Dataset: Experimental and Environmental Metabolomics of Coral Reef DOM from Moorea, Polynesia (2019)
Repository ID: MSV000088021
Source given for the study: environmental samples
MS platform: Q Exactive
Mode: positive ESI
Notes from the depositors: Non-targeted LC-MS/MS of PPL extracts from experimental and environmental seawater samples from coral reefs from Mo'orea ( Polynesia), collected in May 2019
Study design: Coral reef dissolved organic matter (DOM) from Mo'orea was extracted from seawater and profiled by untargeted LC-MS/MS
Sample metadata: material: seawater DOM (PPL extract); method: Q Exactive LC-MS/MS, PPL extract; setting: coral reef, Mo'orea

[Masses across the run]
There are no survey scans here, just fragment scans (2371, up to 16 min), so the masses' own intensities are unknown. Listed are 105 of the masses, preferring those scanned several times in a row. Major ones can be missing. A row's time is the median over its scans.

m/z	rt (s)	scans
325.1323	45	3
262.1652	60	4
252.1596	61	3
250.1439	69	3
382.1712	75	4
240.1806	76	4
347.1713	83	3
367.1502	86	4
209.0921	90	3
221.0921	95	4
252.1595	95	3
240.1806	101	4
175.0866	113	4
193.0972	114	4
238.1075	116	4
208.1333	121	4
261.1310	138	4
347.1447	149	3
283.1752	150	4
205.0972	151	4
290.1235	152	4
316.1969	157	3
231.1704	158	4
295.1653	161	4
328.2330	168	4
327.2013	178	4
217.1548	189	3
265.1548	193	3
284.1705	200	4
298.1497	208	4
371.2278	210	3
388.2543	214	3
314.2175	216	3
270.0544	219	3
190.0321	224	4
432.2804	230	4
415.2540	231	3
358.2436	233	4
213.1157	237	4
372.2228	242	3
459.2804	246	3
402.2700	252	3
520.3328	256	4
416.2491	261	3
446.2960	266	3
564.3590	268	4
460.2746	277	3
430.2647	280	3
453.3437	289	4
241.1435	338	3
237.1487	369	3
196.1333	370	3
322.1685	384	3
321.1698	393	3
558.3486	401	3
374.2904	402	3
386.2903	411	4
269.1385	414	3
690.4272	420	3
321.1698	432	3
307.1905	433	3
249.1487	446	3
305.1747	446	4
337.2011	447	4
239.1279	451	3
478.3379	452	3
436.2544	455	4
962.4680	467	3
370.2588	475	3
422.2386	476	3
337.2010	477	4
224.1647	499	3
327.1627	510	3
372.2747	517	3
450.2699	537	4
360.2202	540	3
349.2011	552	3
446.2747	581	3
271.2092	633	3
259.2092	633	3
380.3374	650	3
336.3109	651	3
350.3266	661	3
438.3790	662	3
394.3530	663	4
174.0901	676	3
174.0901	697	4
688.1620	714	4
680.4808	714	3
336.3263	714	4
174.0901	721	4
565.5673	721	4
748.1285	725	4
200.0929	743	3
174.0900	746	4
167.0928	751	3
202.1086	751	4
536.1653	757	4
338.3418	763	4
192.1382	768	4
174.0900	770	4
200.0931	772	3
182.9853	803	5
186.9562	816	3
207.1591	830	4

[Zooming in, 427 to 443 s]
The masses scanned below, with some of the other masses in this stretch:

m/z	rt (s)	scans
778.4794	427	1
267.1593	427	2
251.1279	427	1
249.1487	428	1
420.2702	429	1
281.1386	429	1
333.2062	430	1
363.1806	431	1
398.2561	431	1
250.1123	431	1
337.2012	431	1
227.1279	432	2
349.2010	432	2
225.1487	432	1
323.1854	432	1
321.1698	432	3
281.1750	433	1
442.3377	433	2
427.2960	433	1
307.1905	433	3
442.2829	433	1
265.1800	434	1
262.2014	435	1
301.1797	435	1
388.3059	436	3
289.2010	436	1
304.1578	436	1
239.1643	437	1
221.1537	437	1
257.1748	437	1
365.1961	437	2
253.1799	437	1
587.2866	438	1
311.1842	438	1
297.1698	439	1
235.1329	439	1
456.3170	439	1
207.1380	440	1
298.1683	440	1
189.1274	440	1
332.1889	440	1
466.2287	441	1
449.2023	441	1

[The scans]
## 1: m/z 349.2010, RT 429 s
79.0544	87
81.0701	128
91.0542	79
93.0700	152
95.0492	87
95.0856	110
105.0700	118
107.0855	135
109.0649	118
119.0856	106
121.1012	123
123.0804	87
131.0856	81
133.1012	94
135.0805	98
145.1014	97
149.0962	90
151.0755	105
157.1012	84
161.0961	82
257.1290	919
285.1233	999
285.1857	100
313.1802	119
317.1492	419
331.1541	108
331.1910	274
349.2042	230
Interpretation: Ion C20H29O5+, likely [M+H]+ of C20H28O5; structure open. Much of the strong signal is not assigned to this ion.

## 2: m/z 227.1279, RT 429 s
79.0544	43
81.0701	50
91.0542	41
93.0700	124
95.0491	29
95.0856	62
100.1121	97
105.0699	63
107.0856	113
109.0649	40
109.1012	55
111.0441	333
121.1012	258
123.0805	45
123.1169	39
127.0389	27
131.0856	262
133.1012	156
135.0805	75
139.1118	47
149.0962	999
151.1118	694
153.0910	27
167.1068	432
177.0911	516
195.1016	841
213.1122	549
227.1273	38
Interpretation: Ion C12H19O4+, likely [M+H]+ of C12H18O4; structure open. Confidence 0.99.
Peak formulas, by exact mass: 227.1273 = C12H19O4+ precursor; 213.1122 = C11H17O4+ (loss of CH2); 195.1016 = C11H15O3+ (loss of CH4O); 177.0911 = C11H13O2+; 167.1068 = C10H15O2+ (loss of C2H4O2); 151.1118 = C10H15O+ (loss of C2H4O3); 149.0962 = C10H13O+ (loss of C2H6O3); 139.1118 = C9H15O+ (loss of C3H4O3); 135.0805 = C9H11O+ (loss of C3H8O3); 133.1012 = C10H13+ (loss of C2H6O4); 131.0856 = C10H11+; 123.0805 = C8H11O+ (loss of C4H8O3); 121.1012 = C9H13+ (loss of C3H6O4); 111.0441 = C6H7O2+ (loss of C6H12O2); 109.1012 = C8H13+ (loss of C4H6O4); 107.0856 = C8H11+ (loss of C4H8O4); 105.0699 = C8H9+ (loss of C4H10O4); 95.0856 = C7H11+ (loss of C5H8O4); 93.0700 = C7H9+ (loss of C5H10O4); 91.0542 = C7H7+ (loss of C5H12O4); 81.0701 = C6H9+ (loss of C6H10O4); 79.0544 = C6H7+ (loss of C6H12O4)

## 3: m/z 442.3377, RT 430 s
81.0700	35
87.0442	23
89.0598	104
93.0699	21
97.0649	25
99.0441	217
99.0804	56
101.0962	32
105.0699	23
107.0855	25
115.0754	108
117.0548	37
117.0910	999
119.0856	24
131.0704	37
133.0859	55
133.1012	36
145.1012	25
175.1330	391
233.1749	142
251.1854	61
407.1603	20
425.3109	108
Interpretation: [M+NH4]+ of C21H44O8; probably PPG (7), CC(O)COC(C)COC(C)COC(C)COC(C)COC(C)COC(C)CO or a near isomer. Confidence 0.77. Likely class: Organooxygen compounds.
Candidates for C21H44O8 [M+NH4]+, with the chance of each: PPG (7), CC(O)COC(C)COC(C)COC(C)COC(C)COC(C)COC(C)CO (43%); OCCCOCCCOCCCOCCCOCCCOCCCOCCCO (10%); CC(O)COCC(C)OCC(C)OCC(C)OCC(C)OCC(C)OCC(C)O (7%); none of these (40%)
Peak formulas, by exact mass: 425.3109 = C21H45O8+ (loss of NH3); 251.1854 = C12H27O5+ (loss of C9H21NO3); 233.1749 = C12H25O4+; 175.1330 = C9H19O3+; 133.0859 = C6H13O3+; 117.0910 = C6H13O2+; 115.0754 = C6H11O2+; 99.0804 = C6H11O+; 99.0441 = C5H7O2+; 89.0598 = C4H9O2+

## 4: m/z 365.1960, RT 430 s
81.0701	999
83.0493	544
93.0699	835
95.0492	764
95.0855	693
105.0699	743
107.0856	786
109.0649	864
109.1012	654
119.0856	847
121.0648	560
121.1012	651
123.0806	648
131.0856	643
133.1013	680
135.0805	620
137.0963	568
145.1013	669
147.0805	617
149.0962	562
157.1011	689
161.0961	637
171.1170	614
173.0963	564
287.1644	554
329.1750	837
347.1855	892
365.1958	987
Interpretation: Ion C20H29O6+, likely [M+H]+ of C20H28O6; structure open. Confidence 0.73.
Peak formulas, by exact mass: 365.1958 = C20H29O6+ precursor; 347.1855 = C20H27O5+ (loss of H2O); 329.1750 = C20H25O4+ (loss of 2 H2O); 287.1644 = C18H23O3+ (loss of C2H6O3); 173.0963 = C12H13O+ (loss of C8H16O5); 171.1170 = C13H15+ (loss of C7H14O6); 161.0961 = C11H13O+; 157.1011 = C12H13+; 149.0962 = C10H13O+; 147.0805 = C10H11O+; 145.1013 = C11H13+; 137.0963 = C9H13O+; 135.0805 = C9H11O+; 133.1013 = C10H13+; 131.0856 = C10H11+; 123.0806 = C8H11O+; 121.1012 = C9H13+; 121.0648 = C8H9O+; 119.0856 = C9H11+; 109.1012 = C8H13+; 109.0649 = C7H9O+; 107.0856 = C8H11+; 105.0699 = C8H9+; 95.0855 = C7H11+; 95.0492 = C6H7O+; 93.0699 = C7H9+; 83.0493 = C5H7O+; 81.0701 = C6H9+

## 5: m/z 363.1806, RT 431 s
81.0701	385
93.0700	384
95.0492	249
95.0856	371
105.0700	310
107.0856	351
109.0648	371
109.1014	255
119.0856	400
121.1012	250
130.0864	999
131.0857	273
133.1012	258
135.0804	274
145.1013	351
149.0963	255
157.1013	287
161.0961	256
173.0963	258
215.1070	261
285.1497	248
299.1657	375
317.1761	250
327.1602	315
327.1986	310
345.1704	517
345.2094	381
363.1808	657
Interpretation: Ion C20H27O6+, likely [M+H]+ of C20H26O6; structure open. Confidence 0.81.
Candidates for C20H26O6 [M+H]+, with the chance of each: Nodosin, C=C1C(=O)C23CC1CC(O)C2C12COC(O)C1C(C)(C)CCC2OC3=O (15%); none of these (85%)
Peak formulas, by exact mass: 363.1808 = C20H27O6+ precursor; 345.1704 = C20H25O5+ (loss of H2O); 327.1602 = C20H23O4+ (loss of 2 H2O); 285.1497 = C18H21O3+ (loss of C2H6O3); 215.1070 = C14H15O2+ (loss of C6H12O4); 173.0963 = C12H13O+ (loss of C8H14O5); 161.0961 = C11H13O+; 157.1013 = C12H13+; 149.0963 = C10H13O+; 145.1013 = C11H13+; 135.0804 = C9H11O+; 133.1012 = C10H13+; 131.0857 = C10H11+; 121.1012 = C9H13+; 119.0856 = C9H11+; 109.1014 = C8H13+; 109.0648 = C7H9O+; 107.0856 = C8H11+; 105.0700 = C8H9+; 95.0856 = C7H11+; 95.0492 = C6H7O+; 93.0700 = C7H9+; 81.0701 = C6H9+

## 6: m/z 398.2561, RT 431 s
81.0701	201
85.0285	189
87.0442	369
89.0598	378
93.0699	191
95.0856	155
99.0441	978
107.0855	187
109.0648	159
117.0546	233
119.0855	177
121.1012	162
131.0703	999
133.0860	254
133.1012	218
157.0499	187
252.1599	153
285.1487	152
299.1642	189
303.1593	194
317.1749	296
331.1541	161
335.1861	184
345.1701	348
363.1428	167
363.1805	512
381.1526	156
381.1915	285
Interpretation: By mass alone: 157.0499 C7H9O4+, 133.1012 C10H13+, 133.0860 C6H13O3+, 131.0703 C6H11O3+, 121.1012 C9H13+, 119.0855 C9H11+, 117.0546 C5H9O3+, 109.0648 C7H9O+, 107.0855 C8H11+, 99.0441 C5H7O2+, 95.0856 C7H11+, 93.0699 C7H9+, 89.0598 C4H9O2+, 87.0442 C4H7O2+, 85.0285 C4H5O2+, 81.0701 C6H9+. Commonly read as 133.0860 (polyethylene glycol unit), 89.0598 (polyethylene glycol unit), though other structures fit.

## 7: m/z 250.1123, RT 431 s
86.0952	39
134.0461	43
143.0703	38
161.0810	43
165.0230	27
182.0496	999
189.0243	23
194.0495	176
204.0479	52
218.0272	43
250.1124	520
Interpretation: Tentatively N-(3-methylbut-2-enyl)-2-methylsulfanyl-7H-purin-6-amine, CSc1nc(NCC=C(C)C)c2[nH]cnc2n1 (C11H15N5S, [M+H]+). Confidence 0.59.
Candidates for C11H15N5S [M+H]+, with the chance of each: N-(3-methylbut-2-enyl)-2-methylsulfanyl-7H-purin-6-amine, CSc1nc(NCC=C(C)C)c2[nH]cnc2n1 (59%); none of these (41%)
Peak formulas, by exact mass: 250.1124 = C11H16N5S+ precursor; 194.0495 = C7H8N5S+ (loss of C4H8); 182.0496 = C6H8N5S+ (loss of C5H8); 134.0461 = C5H4N5+ (loss of C6H12S)

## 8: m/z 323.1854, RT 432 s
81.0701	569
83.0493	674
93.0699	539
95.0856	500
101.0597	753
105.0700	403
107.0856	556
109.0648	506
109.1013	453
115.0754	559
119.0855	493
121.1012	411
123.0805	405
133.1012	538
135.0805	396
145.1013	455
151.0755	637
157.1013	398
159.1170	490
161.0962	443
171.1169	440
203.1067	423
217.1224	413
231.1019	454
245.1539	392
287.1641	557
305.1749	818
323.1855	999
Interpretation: Ion C18H27O5+, likely [M+H]+ of C18H26O5; structure open. Confidence 0.83.
Candidates for C18H26O5 [M+H]+, with the chance of each: CC=CCC1C(=O)OC2OC3(C)CCC4C(C)CCC1C24OO3 (16%); C=CCC1(C)C(=O)OC2OC3(C)CCC4C(C)CCC1C24OO3 (7%); C=C1COC2OC3OC4(C)CCC5C(C)CCC(C12C)C35OO4 (5%); CC(=CC(=O)O)C=C(C)CC(C)C=CCCC1OC(=O)C1CO (5%); none of these (67%)
Peak formulas, by exact mass: 323.1855 = C18H27O5+ precursor; 305.1749 = C18H25O4+ (loss of H2O); 287.1641 = C18H23O3+ (loss of 2 H2O); 245.1539 = C16H21O2+ (loss of C2H6O3); 217.1224 = C14H17O2+ (loss of C4H10O3); 203.1067 = C13H15O2+ (loss of C5H12O3); 171.1169 = C13H15+ (loss of C5H12O5); 161.0962 = C11H13O+ (loss of C7H14O4); 159.1170 = C12H15+ (loss of C6H12O5); 157.1013 = C12H13+ (loss of C6H14O5); 151.0755 = C9H11O2+ (loss of C9H16O3); 145.1013 = C11H13+ (loss of C7H14O5); 135.0805 = C9H11O+ (loss of C9H16O4); 133.1012 = C10H13+ (loss of C8H14O5); 123.0805 = C8H11O+; 121.1012 = C9H13+; 119.0855 = C9H11+; 115.0754 = C6H11O2+; 109.1013 = C8H13+; 109.0648 = C7H9O+; 107.0856 = C8H11+; 105.0700 = C8H9+; 101.0597 = C5H9O2+; 95.0856 = C7H11+; 93.0699 = C7H9+; 83.0493 = C5H7O+; 81.0701 = C6H9+

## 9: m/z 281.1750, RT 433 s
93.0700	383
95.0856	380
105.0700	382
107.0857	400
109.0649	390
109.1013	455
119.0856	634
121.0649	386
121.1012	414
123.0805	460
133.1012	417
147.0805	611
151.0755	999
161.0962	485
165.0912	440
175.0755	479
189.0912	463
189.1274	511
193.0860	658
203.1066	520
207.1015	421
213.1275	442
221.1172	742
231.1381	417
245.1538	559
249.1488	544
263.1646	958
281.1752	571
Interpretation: The ion is C16H25O4+. Confidence 1.00.
Peak formulas, by exact mass: 281.1752 = C16H25O4+ precursor; 263.1646 = C16H23O3+ (loss of H2O); 249.1488 = C15H21O3+ (loss of CH4O); 245.1538 = C16H21O2+ (loss of 2 H2O); 231.1381 = C15H19O2+; 221.1172 = C13H17O3+ (loss of C3H8O); 213.1275 = C15H17O+; 207.1015 = C12H15O3+ (loss of C4H10O); 203.1066 = C13H15O2+; 193.0860 = C11H13O3+ (loss of C5H12O); 189.1274 = C13H17O+ (loss of C3H8O3); 165.0912 = C10H13O2+ (loss of C6H12O2); 161.0962 = C11H13O+ (loss of C5H12O3); 151.0755 = C9H11O2+ (loss of C7H14O2); 147.0805 = C10H11O+ (loss of C6H14O3); 133.1012 = C10H13+ (loss of C6H12O4); 123.0805 = C8H11O+ (loss of C8H14O3); 121.1012 = C9H13+ (loss of C7H12O4); 121.0649 = C8H9O+ (loss of C8H16O3); 119.0856 = C9H11+ (loss of C7H14O4); 109.1013 = C8H13+ (loss of C8H12O4); 109.0649 = C7H9O+ (loss of C9H16O3); 107.0857 = C8H11+ (loss of C8H14O4); 105.0700 = C8H9+ (loss of C8H16O4); 95.0856 = C7H11+ (loss of C9H14O4); 93.0700 = C7H9+ (loss of C9H16O4)

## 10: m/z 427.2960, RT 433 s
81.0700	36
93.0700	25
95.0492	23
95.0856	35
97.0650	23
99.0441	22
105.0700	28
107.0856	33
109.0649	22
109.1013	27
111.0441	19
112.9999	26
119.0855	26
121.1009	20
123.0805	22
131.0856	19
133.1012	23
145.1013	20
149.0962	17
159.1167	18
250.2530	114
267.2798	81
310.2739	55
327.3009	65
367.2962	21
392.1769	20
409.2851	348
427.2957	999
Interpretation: Best ion formula, uncertain: C26H39N2O3+. Confidence 0.81.
Candidates for C26H38N2O3 [M+H]+, with the chance of each: CC(=O)c1ccn(CC(=O)C2CCC3C4CCC5CC(C)(O)CCC5C4CCC23C)n1 (13%); Cc1cnn(CC(=O)C2CCC3C4CCC5CC(C)(O)CCC5(C)C4C(=O)CC23C)c1 (10%); CC1C2C1C1C3CCC4CC(C)(O)CCC4C3CCC1(C)C2C(=O)Cn1cc(O)cn1 (7%); CC(=O)c1cnn(CC(=O)C2CCC3C4CCC5CC(C)(O)CCC5C4CCC23C)c1 (5%); none of these (65%)
Peak formulas, by exact mass: 427.2957 = C26H39N2O3+ precursor; 409.2851 = C26H37N2O2+ (loss of H2O); 250.2530 = C17H32N+ (loss of C9H7NO3); 159.1167 = C12H15+; 149.0962 = C10H13O+; 145.1013 = C11H13+; 133.1012 = C10H13+; 131.0856 = C10H11+; 123.0805 = C8H11O+; 121.1009 = C9H13+; 119.0855 = C9H11+; 111.0441 = C6H7O2+; 109.1013 = C8H13+; 109.0649 = C7H9O+; 107.0856 = C8H11+; 105.0700 = C8H9+; 99.0441 = C5H7O2+; 97.0650 = C6H9O+; 95.0856 = C7H11+; 95.0492 = C6H7O+; 93.0700 = C7H9+; 81.0700 = C6H9+

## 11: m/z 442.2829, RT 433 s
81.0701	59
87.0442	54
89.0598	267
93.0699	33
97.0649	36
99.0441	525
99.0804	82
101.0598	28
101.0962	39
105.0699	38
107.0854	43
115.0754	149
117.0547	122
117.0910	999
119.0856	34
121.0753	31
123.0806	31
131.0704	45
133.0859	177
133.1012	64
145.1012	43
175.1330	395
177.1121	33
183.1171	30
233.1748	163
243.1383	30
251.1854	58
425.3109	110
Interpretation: Best ion formula, uncertain: C20H44NO7S+. Another ion of the same compound would help confirm this. Confidence 0.69.
Peak formulas, by exact mass: 251.1854 = C12H27O5+ (loss of C8H17NO2S); 233.1748 = C12H25O4+; 175.1330 = C9H19O3+; 145.1012 = C11H13+; 133.1012 = C10H13+; 133.0859 = C6H13O3+; 131.0704 = C6H11O3+; 117.0910 = C6H13O2+; 117.0547 = C5H9O3+; 115.0754 = C6H11O2+; 107.0854 = C8H11+; 99.0804 = C6H11O+; 99.0441 = C5H7O2+; 89.0598 = C4H9O2+; 87.0442 = C4H7O2+; 81.0701 = C6H9+

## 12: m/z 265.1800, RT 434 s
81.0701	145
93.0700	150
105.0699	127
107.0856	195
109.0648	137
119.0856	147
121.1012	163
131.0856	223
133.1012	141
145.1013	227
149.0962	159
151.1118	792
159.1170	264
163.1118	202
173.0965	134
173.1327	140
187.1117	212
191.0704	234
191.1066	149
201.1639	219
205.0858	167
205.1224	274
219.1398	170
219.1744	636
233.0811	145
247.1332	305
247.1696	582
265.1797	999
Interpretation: The ion is C16H25O3+. Confidence 1.00.
Peak formulas, by exact mass: 265.1797 = C16H25O3+ precursor; 247.1696 = C16H23O2+ (loss of H2O); 219.1744 = C15H23O+ (loss of CH2O2); 205.1224 = C13H17O2+ (loss of C3H8O); 201.1639 = C15H21+ (loss of CH2O2 + H2O); 191.1066 = C12H15O2+ (loss of C4H10O); 187.1117 = C13H15O+; 173.1327 = C13H17+ (loss of C3H8O3); 163.1118 = C11H15O+ (loss of C5H10O2); 159.1170 = C12H15+ (loss of C4H10O3); 151.1118 = C10H15O+ (loss of C6H10O2); 149.0962 = C10H13O+ (loss of C6H12O2); 145.1013 = C11H13+ (loss of C5H12O3); 133.1012 = C10H13+ (loss of C6H12O3); 131.0856 = C10H11+ (loss of C6H14O3); 121.1012 = C9H13+ (loss of C7H12O3); 119.0856 = C9H11+ (loss of C7H14O3); 109.0648 = C7H9O+ (loss of C9H16O2); 107.0856 = C8H11+ (loss of C8H14O3); 105.0699 = C8H9+ (loss of C8H16O3); 93.0700 = C7H9+ (loss of C9H16O3); 81.0701 = C6H9+ (loss of C10H16O3)

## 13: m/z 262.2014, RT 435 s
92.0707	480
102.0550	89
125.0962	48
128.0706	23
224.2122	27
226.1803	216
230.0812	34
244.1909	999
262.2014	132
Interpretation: Ion C13H28NO4+, likely [M+H]+ of C13H27NO4; structure open. Confidence 0.99.
Peak formulas, by exact mass: 262.2014 = C13H28NO4+ precursor; 244.1909 = C13H26NO3+ (loss of H2O); 226.1803 = C13H24NO2+ (loss of 2 H2O); 125.0962 = C8H13O+; 102.0550 = C4H8NO2+ (loss of C9H20O2); 92.0707 = C3H10NO2+ (loss of C10H18O2)

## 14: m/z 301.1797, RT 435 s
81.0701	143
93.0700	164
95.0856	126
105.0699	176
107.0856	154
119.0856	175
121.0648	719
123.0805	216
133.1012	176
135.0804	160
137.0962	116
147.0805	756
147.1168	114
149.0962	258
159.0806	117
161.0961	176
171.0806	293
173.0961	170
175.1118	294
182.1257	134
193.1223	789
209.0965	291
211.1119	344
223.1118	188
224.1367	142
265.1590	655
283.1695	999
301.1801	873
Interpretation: The ion is C19H25O3+. Confidence 1.00.
Peak formulas, by exact mass: 301.1801 = C19H25O3+ precursor; 283.1695 = C19H23O2+ (loss of H2O); 265.1590 = C19H21O+ (loss of 2 H2O); 223.1118 = C16H15O+; 211.1119 = C15H15O+ (loss of C4H10O2); 193.1223 = C12H17O2+ (loss of C7H8O); 175.1118 = C12H15O+ (loss of C7H10O2); 173.0961 = C12H13O+ (loss of C7H12O2); 171.0806 = C12H11O+ (loss of C7H14O2); 161.0961 = C11H13O+ (loss of C8H12O2); 159.0806 = C11H11O+ (loss of C8H14O2); 149.0962 = C10H13O+ (loss of C9H12O2); 147.1168 = C11H15+ (loss of C8H10O3); 147.0805 = C10H11O+ (loss of C9H14O2); 137.0962 = C9H13O+ (loss of C10H12O2); 135.0804 = C9H11O+ (loss of C10H14O2); 133.1012 = C10H13+ (loss of C9H12O3); 123.0805 = C8H11O+ (loss of C11H14O2); 121.0648 = C8H9O+ (loss of C11H16O2); 119.0856 = C9H11+ (loss of C10H14O3); 107.0856 = C8H11+ (loss of C11H14O3); 105.0699 = C8H9+ (loss of C11H16O3); 95.0856 = C7H11+; 93.0700 = C7H9+; 81.0701 = C6H9+

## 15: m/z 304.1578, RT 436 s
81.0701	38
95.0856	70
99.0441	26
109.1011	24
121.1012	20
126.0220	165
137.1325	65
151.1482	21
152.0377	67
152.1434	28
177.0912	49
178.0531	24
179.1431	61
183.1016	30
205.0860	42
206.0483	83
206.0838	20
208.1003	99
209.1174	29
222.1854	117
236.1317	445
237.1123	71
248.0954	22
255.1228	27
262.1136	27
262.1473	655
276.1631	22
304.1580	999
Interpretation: Best ion formula, uncertain: C14H26NO4S+. Confidence 0.65.
Peak formulas, by exact mass: 304.1580 = C14H26NO4S+ precursor; 262.1473 = C12H24NO3S+ (loss of C2H2O); 236.1317 = C10H22NO3S+ (loss of C4H4O); 222.1854 = C14H24NO+ (loss of H2O3S); 209.1174 = C12H17O3+; 208.1003 = C8H18NO3S+ (loss of C6H8O); 206.0483 = C7H12NO4S+ (loss of C7H14); 183.1016 = C10H15O3+ (loss of C4H11NOS); 179.1431 = C12H19O+ (loss of C2H7NO3S); 177.0912 = C11H13O2+; 152.1434 = C10H18N+ (loss of C4H8O4S); 152.0377 = C4H10NO3S+ (loss of C10H16O); 137.1325 = C10H17+ (loss of C4H9NO4S); 126.0220 = C2H8NO3S+ (loss of C12H18O); 95.0856 = C7H11+; 81.0701 = C6H9+

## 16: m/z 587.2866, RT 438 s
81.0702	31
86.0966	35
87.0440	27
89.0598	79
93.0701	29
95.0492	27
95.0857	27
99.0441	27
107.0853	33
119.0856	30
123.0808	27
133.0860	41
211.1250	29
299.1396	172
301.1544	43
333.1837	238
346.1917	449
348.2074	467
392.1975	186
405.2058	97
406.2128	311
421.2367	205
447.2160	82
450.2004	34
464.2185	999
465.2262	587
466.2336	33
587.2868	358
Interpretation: Ion C33H39N4O6+, likely [M+H]+ of C33H38N4O6; structure open. Confidence 0.98. Likely class: Tetrapyrroles and derivatives.
Candidates for C33H38N4O6 [M+H]+, with the chance of each: C=CC1=C(C)C(Cc2[nH]c(C=c3[nH]c(=CC4=NC(=O)C(C)C4=CC)c(C)c3CCC(=O)O)c(CCC(=O)O)c2C)NC1=O (46%); none of these (54%)
Peak formulas, by exact mass: 587.2868 = C33H39N4O6+ precursor; 464.2185 = C26H30N3O5+ (loss of C7H9NO); 447.2160 = C28H31O5+ (loss of C5H8N4O); 421.2367 = C27H33O4+ (loss of C6H6N4O2); 406.2128 = C24H28N3O3+ (loss of C9H11NO3); 405.2058 = C26H29O4+ (loss of C7H10N4O2); 392.1975 = C23H26N3O3+ (loss of C10H13NO3); 348.2074 = C22H26N3O+; 346.1917 = C22H24N3O+; 333.1837 = C21H23N3O+•; 301.1544 = C17H21N2O3+; 299.1396 = C17H19N2O3+

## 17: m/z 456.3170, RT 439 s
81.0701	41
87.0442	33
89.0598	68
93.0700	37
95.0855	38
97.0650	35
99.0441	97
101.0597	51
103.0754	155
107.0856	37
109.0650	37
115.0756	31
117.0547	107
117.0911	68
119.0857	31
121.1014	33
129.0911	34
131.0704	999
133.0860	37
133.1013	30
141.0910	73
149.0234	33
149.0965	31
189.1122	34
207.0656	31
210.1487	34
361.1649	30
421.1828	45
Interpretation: Ion C21H46NO9+, likely [M+NH4]+ of C21H42O9; structure open. This scan alone may not settle the call. Confidence 0.79.
Candidates for C21H42O9 [M+NH4]+, with the chance of each: CC(O)COC(C)COC(C)COC(C)COC(C)COC(C)COC(C)C(=O)O (in silico) (14%); CC(O)COC(C)COC(C)COC(C)COC(C)COC(C)COCCC(=O)O (3%); none of these (83%)
Peak formulas, by exact mass: 141.0910 = C8H13O2+; 131.0704 = C6H11O3+; 117.0911 = C6H13O2+; 117.0547 = C5H9O3+; 103.0754 = C5H11O2+; 101.0597 = C5H9O2+; 99.0441 = C5H7O2+; 89.0598 = C4H9O2+; 81.0701 = C6H9+

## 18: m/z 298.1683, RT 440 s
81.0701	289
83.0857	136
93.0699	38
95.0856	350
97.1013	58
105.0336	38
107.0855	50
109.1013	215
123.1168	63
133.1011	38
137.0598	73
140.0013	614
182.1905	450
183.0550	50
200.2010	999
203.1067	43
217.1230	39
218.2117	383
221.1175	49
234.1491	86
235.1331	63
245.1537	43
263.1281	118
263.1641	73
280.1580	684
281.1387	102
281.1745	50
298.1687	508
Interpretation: Ion C12H28NO5S+, likely [M+H]+ of C12H27NO5S; structure open. Confidence 0.87.
Peak formulas, by exact mass: 298.1687 = C12H28NO5S+ precursor; 280.1580 = C12H26NO4S+ (loss of H2O); 218.2117 = C12H28NO2+ (loss of SO3); 200.2010 = C12H26NO+ (loss of H2O4S); 140.0013 = C2H6NO4S+ (loss of C10H22O); 137.0598 = C8H9O2+; 123.1168 = C9H15+; 109.1013 = C8H13+; 107.0855 = C8H11+; 97.1013 = C7H13+; 95.0856 = C7H11+; 83.0857 = C6H11+; 81.0701 = C6H9+

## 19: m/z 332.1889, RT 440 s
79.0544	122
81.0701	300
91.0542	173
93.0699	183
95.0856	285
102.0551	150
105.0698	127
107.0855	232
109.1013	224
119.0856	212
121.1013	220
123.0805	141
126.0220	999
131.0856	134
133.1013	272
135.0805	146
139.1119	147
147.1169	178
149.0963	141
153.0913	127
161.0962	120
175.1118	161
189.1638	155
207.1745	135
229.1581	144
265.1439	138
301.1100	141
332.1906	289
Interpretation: A weak lead: FA 14:2 amide of taurine, C16H29NO4S, [M+H]+. Confidence 0.73.
Peak formulas, by exact mass: 332.1906 = C16H30NO4S+ precursor; 229.1581 = C16H21O+; 207.1745 = C14H23O+ (loss of C2H7NO3S); 189.1638 = C14H21+; 175.1118 = C12H15O+; 161.0962 = C11H13O+; 153.0913 = C9H13O2+ (loss of C7H17NO2S); 149.0963 = C10H13O+; 147.1169 = C11H15+; 139.1119 = C9H15O+ (loss of C7H15NO3S); 135.0805 = C9H11O+; 133.1013 = C10H13+; 131.0856 = C10H11+; 126.0220 = C2H8NO3S+; 123.0805 = C8H11O+; 121.1013 = C9H13+; 119.0856 = C9H11+; 109.1013 = C8H13+; 107.0855 = C8H11+; 105.0698 = C8H9+; 102.0551 = C4H8NO2+; 95.0856 = C7H11+; 93.0699 = C7H9+; 91.0542 = C7H7+; 81.0701 = C6H9+; 79.0544 = C6H7+

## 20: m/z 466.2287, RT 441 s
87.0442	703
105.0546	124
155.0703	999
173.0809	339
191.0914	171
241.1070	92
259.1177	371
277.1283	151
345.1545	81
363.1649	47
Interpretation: Likely CC(O)CC(=O)OC(C)CC(=O)OC(C)CC(=O)OC(C)CC(=O)OC(C)CC(=O)O (C20H32O11, [M+NH4]+). Confidence 0.74. Likely class: Carboxylic acids and derivatives.
Candidates for C20H32O11 [M+NH4]+, with the chance of each: CC(O)CC(=O)OC(C)CC(=O)OC(C)CC(=O)OC(C)CC(=O)OC(C)CC(=O)O (74%); none of these (26%)
Peak formulas, by exact mass: 363.1649 = C16H27O9+ (loss of C4H9NO2); 345.1545 = C16H25O8+ (loss of C4H11NO3); 277.1283 = C12H21O7+ (loss of C8H15NO4); 259.1177 = C12H19O6+; 241.1070 = C12H17O5+; 191.0914 = C8H15O5+; 173.0809 = C8H13O4+; 155.0703 = C8H11O3+; 105.0546 = C4H9O3+; 87.0442 = C4H7O2+

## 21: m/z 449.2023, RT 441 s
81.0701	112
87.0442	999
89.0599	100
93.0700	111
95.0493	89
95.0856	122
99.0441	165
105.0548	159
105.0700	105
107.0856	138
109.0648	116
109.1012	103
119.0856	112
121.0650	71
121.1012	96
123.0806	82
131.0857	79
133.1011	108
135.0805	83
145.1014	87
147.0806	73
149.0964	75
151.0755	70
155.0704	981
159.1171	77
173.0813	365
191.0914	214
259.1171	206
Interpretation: Elutes with scan 20, and the two masses fit one molecule, C20H32O11, as [M+NH4]+ there and [M+H]+ here. [M+H]+ of C20H32O11; a weak lead is CC(O)CC(=O)OC(C)CC(=O)OC(C)CC(=O)OC(C)CC(=O)OC(C)CC(=O)O or something close to it. Confidence 0.51. Likely class: Carboxylic acids and derivatives.
Candidates for C20H32O11 [M+H]+, with the chance of each: CC(O)CC(=O)OC(C)CC(=O)OC(C)CC(=O)OC(C)CC(=O)OC(C)CC(=O)O (31%); none of these (69%)
Peak formulas, by exact mass: 259.1171 = C12H19O6+ (loss of C8H14O5); 191.0914 = C8H15O5+; 173.0813 = C8H13O4+; 159.1171 = C12H15+; 155.0704 = C8H11O3+; 151.0755 = C9H11O2+; 149.0964 = C10H13O+; 147.0806 = C10H11O+; 145.1014 = C11H13+; 135.0805 = C9H11O+; 133.1011 = C10H13+; 131.0857 = C10H11+; 123.0806 = C8H11O+; 121.1012 = C9H13+; 121.0650 = C8H9O+; 119.0856 = C9H11+; 109.1012 = C8H13+; 109.0648 = C7H9O+; 107.0856 = C8H11+; 105.0700 = C8H9+; 105.0548 = C4H9O3+; 99.0441 = C5H7O2+; 95.0856 = C7H11+; 95.0493 = C6H7O+; 93.0700 = C7H9+; 89.0599 = C4H9O2+; 87.0442 = C4H7O2+; 81.0701 = C6H9+

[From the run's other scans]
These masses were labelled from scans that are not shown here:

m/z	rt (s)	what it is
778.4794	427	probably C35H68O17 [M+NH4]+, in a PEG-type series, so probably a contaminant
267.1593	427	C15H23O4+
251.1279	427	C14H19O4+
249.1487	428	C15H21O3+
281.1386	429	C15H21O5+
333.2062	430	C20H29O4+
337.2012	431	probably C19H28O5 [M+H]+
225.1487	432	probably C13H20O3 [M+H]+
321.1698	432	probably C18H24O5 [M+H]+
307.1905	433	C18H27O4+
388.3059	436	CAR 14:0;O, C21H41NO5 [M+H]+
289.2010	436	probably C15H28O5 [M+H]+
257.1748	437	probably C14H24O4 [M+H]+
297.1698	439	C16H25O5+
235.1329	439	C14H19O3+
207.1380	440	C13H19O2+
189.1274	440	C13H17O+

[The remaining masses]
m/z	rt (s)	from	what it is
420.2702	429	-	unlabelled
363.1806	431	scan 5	probably C20H26O6 [M+H]+
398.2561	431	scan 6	unlabelled
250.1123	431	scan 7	tentatively N-(3-methylbut-2-enyl)-2-methylsulfanyl-7H-purin-6-amine, C11H15N5S [M+H]+
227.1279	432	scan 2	probably C12H18O4 [M+H]+
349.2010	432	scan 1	probably C20H28O5 [M+H]+ (the spectrum may be mixed)
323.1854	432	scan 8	probably C18H26O5 [M+H]+
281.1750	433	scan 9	C16H25O4+
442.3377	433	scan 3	likely PPG (7) or an isomer, C21H44O8 [M+NH4]+, usually a lab contaminant
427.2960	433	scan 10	tentatively C26H39N2O3+
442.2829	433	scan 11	tentatively C20H44NO7S+
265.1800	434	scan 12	C16H25O3+
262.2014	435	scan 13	probably C13H27NO4 [M+H]+
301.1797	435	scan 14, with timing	probably [M+H-2H2O]+ of the molecule that gives 337.2012 (C19H28O5)
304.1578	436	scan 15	tentatively C14H26NO4S+
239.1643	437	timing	probably [M+H-H2O]+ of the molecule that gives 257.1748 (C14H24O4)
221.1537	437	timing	probably [M+H-2H2O]+ of the molecule that gives 257.1748 (C14H24O4)
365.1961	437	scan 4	probably C20H28O6 [M+H]+
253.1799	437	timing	probably [M+H-2H2O]+ of the molecule that gives 289.2010 (C15H28O5)
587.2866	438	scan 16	probably C33H38N4O6 [M+H]+
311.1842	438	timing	probably [M+Na]+ of the molecule that gives 289.2010 (C15H28O5)
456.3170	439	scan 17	probably C21H42O9 [M+NH4]+
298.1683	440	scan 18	probably C12H27NO5S [M+H]+
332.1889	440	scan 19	tentatively FA 14:2 amide of taurine, C16H29NO4S [M+H]+
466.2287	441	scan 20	likely CC(O)CC(=O)OC(C)CC(=O)OC(C)CC(=O)OC(C)CC(=O)OC(C)CC(=O)O, C20H32O11 [M+NH4]+
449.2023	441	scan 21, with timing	probably [M+H]+ of the molecule that gives 466.2287 (C20H32O11)

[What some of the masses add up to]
- At 431 s, 2 masses probably come from one molecule, C19H28O5: 337.2012 [M+H]+ and 301.1797 [M+H-2H2O]+.
- At 436 s, 3 masses probably come from one molecule, C15H28O5: 289.2010 [M+H]+, 311.1842 [M+Na]+ and 253.1799 [M+H-2H2O]+.
- At 437 s, 3 masses probably come from one molecule, C14H24O4: 257.1748 [M+H]+, 239.1643 [M+H-H2O]+ and 221.1537 [M+H-2H2O]+.
- At 441 s, 2 masses probably come from one molecule, likely CC(O)CC(=O)OC(C)CC(=O)OC(C)CC(=O)OC(C)CC(=O)OC(C)CC(=O)O (C20H32O11): 466.2287 [M+NH4]+ and 449.2023 [M+H]+.